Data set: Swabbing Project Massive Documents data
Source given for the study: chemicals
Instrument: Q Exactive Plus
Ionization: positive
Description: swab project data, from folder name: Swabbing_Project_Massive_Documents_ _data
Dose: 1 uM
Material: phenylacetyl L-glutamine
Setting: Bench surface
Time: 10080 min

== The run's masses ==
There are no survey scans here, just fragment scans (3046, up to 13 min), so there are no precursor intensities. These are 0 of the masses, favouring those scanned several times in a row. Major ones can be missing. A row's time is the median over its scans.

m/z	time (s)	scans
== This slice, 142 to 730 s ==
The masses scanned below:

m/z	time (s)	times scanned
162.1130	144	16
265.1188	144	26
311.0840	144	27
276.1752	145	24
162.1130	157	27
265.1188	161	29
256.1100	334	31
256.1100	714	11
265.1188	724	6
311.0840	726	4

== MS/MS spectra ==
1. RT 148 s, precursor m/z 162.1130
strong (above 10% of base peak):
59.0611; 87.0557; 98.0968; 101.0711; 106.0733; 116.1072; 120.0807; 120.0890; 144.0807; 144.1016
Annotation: Tentative composition C7H16NO3+.

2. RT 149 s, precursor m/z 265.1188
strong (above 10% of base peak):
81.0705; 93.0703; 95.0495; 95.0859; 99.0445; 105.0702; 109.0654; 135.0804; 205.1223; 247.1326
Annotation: Likely Phenylacetylglutamine, NC(=O)CCC(NC(=O)Cc1ccccc1)C(=O)O (C13H16N2O4, [M+H]+). Likely class: Carboxylic acids and derivatives. A better scan would help confirm this.
Fragment ions: m/z 135.0804 C9H11O+; m/z 109.0654 C7H9O+; m/z 105.0702 C8H9+; m/z 99.0445 C5H7O2+; m/z 95.0859 C7H11+; m/z 95.0495 C6H7O+; m/z 93.0703 C7H9+ (piece *Cc1ccccc1); m/z 81.0705 C6H9+
Candidates for C13H16N2O4 [M+H]+, with the chance of each: 0.72 Phenylacetylglutamine, NC(=O)CCC(NC(=O)Cc1ccccc1)C(=O)O; 0.03 NC(=O)CCC(NC(=O)C=CC1C=CC=C1)C(=O)O (in silico); 0.25 other

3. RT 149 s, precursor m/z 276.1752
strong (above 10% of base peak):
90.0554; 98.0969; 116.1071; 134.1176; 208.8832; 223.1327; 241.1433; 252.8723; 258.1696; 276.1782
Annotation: Low-mass fragments fit 134.1176 C6H16NO2+, 98.0969 C6H12N+, 90.0554 C3H8NO2+.

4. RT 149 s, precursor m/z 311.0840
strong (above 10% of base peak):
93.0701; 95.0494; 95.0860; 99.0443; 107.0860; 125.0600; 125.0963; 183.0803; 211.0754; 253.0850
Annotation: Likely metal adduct ion.

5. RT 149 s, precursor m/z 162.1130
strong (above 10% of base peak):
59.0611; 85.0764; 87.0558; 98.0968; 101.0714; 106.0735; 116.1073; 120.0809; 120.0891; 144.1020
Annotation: Tentative composition C7H16NO3+.

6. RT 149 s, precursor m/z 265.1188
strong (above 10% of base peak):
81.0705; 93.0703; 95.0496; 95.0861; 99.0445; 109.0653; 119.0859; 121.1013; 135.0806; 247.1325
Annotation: Likely Phenylacetylglutamine, NC(=O)CCC(NC(=O)Cc1ccccc1)C(=O)O (C13H16N2O4, [M+H]+). Likely class: Carboxylic acids and derivatives. A better scan would help confirm this.
Fragment ions: m/z 135.0806 C9H11O+; m/z 121.1013 C9H13+; m/z 119.0859 C9H11+; m/z 109.0653 C7H9O+; m/z 99.0445 C5H7O2+; m/z 95.0861 C7H11+; m/z 95.0496 C6H7O+; m/z 93.0703 C7H9+ (piece *Cc1ccccc1); m/z 81.0705 C6H9+
Candidates for C13H16N2O4 [M+H]+, with the chance of each: 0.72 Phenylacetylglutamine, NC(=O)CCC(NC(=O)Cc1ccccc1)C(=O)O; 0.03 NC(=O)CCC(NC(=O)C=CC1C=CC=C1)C(=O)O (in silico); 0.25 other

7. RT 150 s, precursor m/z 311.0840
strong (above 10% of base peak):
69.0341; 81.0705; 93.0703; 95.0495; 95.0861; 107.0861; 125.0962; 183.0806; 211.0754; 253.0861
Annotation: Likely metal adduct ion.

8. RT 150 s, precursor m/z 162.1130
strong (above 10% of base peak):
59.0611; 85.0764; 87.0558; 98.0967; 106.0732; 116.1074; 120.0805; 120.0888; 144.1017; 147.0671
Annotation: Tentative composition C7H16NO3+.

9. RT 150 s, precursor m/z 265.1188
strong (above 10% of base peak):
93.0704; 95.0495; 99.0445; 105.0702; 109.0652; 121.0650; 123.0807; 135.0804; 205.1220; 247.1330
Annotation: Likely Phenylacetylglutamine, NC(=O)CCC(NC(=O)Cc1ccccc1)C(=O)O (C13H16N2O4, [M+H]+). Likely class: Carboxylic acids and derivatives. A better scan would help confirm this.
Fragment ions: m/z 135.0804 C9H11O+; m/z 123.0807 C8H11O+; m/z 121.0650 C8H9O+ (piece *C(=O)Cc1ccccc1); m/z 109.0652 C7H9O+; m/z 105.0702 C8H9+; m/z 99.0445 C5H7O2+; m/z 95.0495 C6H7O+; m/z 93.0704 C7H9+ (piece *Cc1ccccc1)
Candidates for C13H16N2O4 [M+H]+, with the chance of each: 0.72 Phenylacetylglutamine, NC(=O)CCC(NC(=O)Cc1ccccc1)C(=O)O; 0.28 other

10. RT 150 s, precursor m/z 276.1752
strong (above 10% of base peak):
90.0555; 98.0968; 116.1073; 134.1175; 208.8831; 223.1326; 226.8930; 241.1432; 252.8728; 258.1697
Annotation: Low-mass fragments fit 134.1175 C6H16NO2+, 98.0968 C6H12N+, 90.0555 C3H8NO2+.

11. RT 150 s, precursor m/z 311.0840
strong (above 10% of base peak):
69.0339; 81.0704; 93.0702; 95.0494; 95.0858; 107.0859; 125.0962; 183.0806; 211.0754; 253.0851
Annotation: Likely metal adduct ion.

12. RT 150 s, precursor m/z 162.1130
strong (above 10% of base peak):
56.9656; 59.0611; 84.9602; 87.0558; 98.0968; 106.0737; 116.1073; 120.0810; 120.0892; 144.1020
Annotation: Tentative composition C7H16NO3+.

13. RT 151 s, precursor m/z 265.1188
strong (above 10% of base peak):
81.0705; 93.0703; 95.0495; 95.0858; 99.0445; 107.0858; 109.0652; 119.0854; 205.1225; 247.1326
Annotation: Likely Phenylacetylglutamine, NC(=O)CCC(NC(=O)Cc1ccccc1)C(=O)O (C13H16N2O4, [M+H]+). Likely class: Carboxylic acids and derivatives. A better scan would help confirm this.
Fragment ions: m/z 119.0854 C9H11+; m/z 109.0652 C7H9O+; m/z 107.0858 C8H11+; m/z 99.0445 C5H7O2+; m/z 95.0858 C7H11+; m/z 95.0495 C6H7O+; m/z 93.0703 C7H9+ (piece *Cc1ccccc1); m/z 81.0705 C6H9+
Candidates for C13H16N2O4 [M+H]+, with the chance of each: 0.74 Phenylacetylglutamine, NC(=O)CCC(NC(=O)Cc1ccccc1)C(=O)O; 0.26 other

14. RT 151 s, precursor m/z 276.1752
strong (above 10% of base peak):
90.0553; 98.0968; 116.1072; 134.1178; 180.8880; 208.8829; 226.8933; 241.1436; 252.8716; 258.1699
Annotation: Low-mass fragments fit 134.1178 C6H16NO2+, 98.0968 C6H12N+, 90.0553 C3H8NO2+.

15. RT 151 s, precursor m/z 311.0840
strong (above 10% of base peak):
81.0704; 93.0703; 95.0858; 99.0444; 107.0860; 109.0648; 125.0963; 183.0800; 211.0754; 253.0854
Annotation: Likely metal adduct ion.

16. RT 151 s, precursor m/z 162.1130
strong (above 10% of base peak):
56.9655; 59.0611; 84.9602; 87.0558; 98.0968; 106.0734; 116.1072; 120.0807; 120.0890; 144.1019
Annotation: Tentative composition C7H16NO3+.

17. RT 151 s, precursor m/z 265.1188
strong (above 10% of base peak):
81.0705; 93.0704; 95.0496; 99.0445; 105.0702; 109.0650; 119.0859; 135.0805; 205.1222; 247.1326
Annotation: The ion is C13H17N2O4+. Likely class: Carboxylic acids and derivatives. A better scan would help confirm this.
Fragment ions: m/z 135.0805 C9H11O+; m/z 119.0859 C9H11+; m/z 109.0650 C7H9O+; m/z 105.0702 C8H9+; m/z 99.0445 C5H7O2+; m/z 95.0496 C6H7O+; m/z 93.0704 C7H9+; m/z 81.0705 C6H9+

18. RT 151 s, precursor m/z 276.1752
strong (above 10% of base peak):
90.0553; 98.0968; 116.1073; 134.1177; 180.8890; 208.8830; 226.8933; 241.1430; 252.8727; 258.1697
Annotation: Low-mass fragments fit 134.1177 C6H16NO2+, 98.0968 C6H12N+, 90.0553 C3H8NO2+.

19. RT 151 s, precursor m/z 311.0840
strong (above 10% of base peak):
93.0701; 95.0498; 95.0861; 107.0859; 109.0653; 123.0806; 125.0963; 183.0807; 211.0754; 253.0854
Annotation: Likely metal adduct ion.

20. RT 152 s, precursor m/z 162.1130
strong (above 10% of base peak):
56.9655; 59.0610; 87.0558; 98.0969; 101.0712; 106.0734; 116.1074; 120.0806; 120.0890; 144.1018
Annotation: Tentative composition C7H16NO3+.

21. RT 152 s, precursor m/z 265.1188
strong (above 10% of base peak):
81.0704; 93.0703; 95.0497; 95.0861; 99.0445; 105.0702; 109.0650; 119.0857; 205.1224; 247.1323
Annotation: The ion is C13H17N2O4+. Likely class: Carboxylic acids and derivatives. A better scan would help confirm this.
Fragment ions: m/z 119.0857 C9H11+; m/z 109.0650 C7H9O+; m/z 105.0702 C8H9+; m/z 99.0445 C5H7O2+; m/z 95.0861 C7H11+; m/z 95.0497 C6H7O+; m/z 93.0703 C7H9+; m/z 81.0704 C6H9+

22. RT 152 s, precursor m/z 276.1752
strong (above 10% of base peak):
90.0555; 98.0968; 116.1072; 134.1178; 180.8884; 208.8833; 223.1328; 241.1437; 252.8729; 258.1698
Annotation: Low-mass fragments fit 134.1178 C6H16NO2+, 98.0968 C6H12N+, 90.0555 C3H8NO2+.

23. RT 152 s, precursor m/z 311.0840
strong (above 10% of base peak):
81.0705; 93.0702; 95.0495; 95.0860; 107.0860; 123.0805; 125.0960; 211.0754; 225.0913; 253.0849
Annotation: Likely metal adduct ion.

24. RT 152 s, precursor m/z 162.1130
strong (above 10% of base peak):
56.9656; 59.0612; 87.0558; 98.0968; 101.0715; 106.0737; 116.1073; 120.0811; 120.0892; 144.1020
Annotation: Tentative composition C7H16NO3+. Some main peaks are unassigned, so the spectrum may be mixed.

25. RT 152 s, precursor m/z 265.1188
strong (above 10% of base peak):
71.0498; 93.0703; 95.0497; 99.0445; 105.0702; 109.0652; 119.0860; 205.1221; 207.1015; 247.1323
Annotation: The ion is C13H17N2O4+. Likely class: Carboxylic acids and derivatives. A better scan would help confirm this.
Fragment ions: m/z 207.1015 C12H15O3+ loss of CH2N2O; m/z 119.0860 C9H11+; m/z 109.0652 C7H9O+; m/z 105.0702 C8H9+; m/z 99.0445 C5H7O2+; m/z 95.0497 C6H7O+; m/z 93.0703 C7H9+; m/z 71.0498 C4H7O+

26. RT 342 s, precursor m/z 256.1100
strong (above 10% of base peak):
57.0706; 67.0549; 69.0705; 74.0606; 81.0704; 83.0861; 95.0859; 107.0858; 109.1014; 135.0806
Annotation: Tentative composition C13H19ClNO2+. This spectrum alone may not be enough to confirm it.
Fragment ions: m/z 135.0806 C9H11O+; m/z 109.1014 C8H13+; m/z 107.0858 C8H11+; m/z 95.0859 C7H11+; m/z 83.0861 C6H11+; m/z 81.0704 C6H9+; m/z 74.0606 C3H8NO+; m/z 69.0705 C5H9+; m/z 67.0549 C5H7+; m/z 57.0706 C4H9+

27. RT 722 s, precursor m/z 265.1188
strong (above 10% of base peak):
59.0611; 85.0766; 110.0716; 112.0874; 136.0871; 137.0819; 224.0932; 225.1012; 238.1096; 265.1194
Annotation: Tentative composition C13H17N2O4+. A better scan would help confirm this.
Fragment ions: m/z 265.1194 C13H17N2O4+ precursor; m/z 225.1012 C11H15NO4+•; m/z 224.0932 C11H14NO4+ loss of C2H3N; m/z 137.0819 C5H13O4+; m/z 85.0766 C4H9N2+; m/z 59.0611 C2H7N2+

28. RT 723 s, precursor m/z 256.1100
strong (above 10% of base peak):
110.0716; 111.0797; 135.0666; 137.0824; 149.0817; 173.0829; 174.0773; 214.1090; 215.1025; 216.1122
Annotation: Likely inorganic or metal-containing ion. A better scan would help confirm this.

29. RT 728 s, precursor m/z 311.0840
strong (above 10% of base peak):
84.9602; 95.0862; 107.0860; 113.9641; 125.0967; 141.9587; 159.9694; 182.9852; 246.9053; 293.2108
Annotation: Low-mass fragments fit 107.0860 C8H11+, 95.0862 C7H11+.

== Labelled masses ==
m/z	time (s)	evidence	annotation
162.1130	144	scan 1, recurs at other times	tentatively C7H16NO3+ (perhaps background, or a peak's tail)
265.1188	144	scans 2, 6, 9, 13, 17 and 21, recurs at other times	likely Phenylacetylglutamine, C13H16N2O4 [M+H]+ (perhaps background, or a peak's tail)
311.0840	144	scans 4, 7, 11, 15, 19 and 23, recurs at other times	probably a metal adduct ion (perhaps background, or a peak's tail)
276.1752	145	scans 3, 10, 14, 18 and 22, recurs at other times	unknown (perhaps background, or a peak's tail)
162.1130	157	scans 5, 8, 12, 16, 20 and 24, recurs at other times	tentatively C7H16NO3+ (perhaps background, or a peak's tail)
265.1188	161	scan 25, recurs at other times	probably C13H17N2O4+ (perhaps background, or a peak's tail)
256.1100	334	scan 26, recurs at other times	tentatively C13H19ClNO2+ (perhaps background, or a peak's tail)
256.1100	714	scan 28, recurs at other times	probably an inorganic or metal-containing ion (perhaps background, or a peak's tail)
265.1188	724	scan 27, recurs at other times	tentatively C13H17N2O4+ (perhaps background, or a peak's tail)
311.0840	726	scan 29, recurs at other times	unknown (perhaps background, or a peak's tail)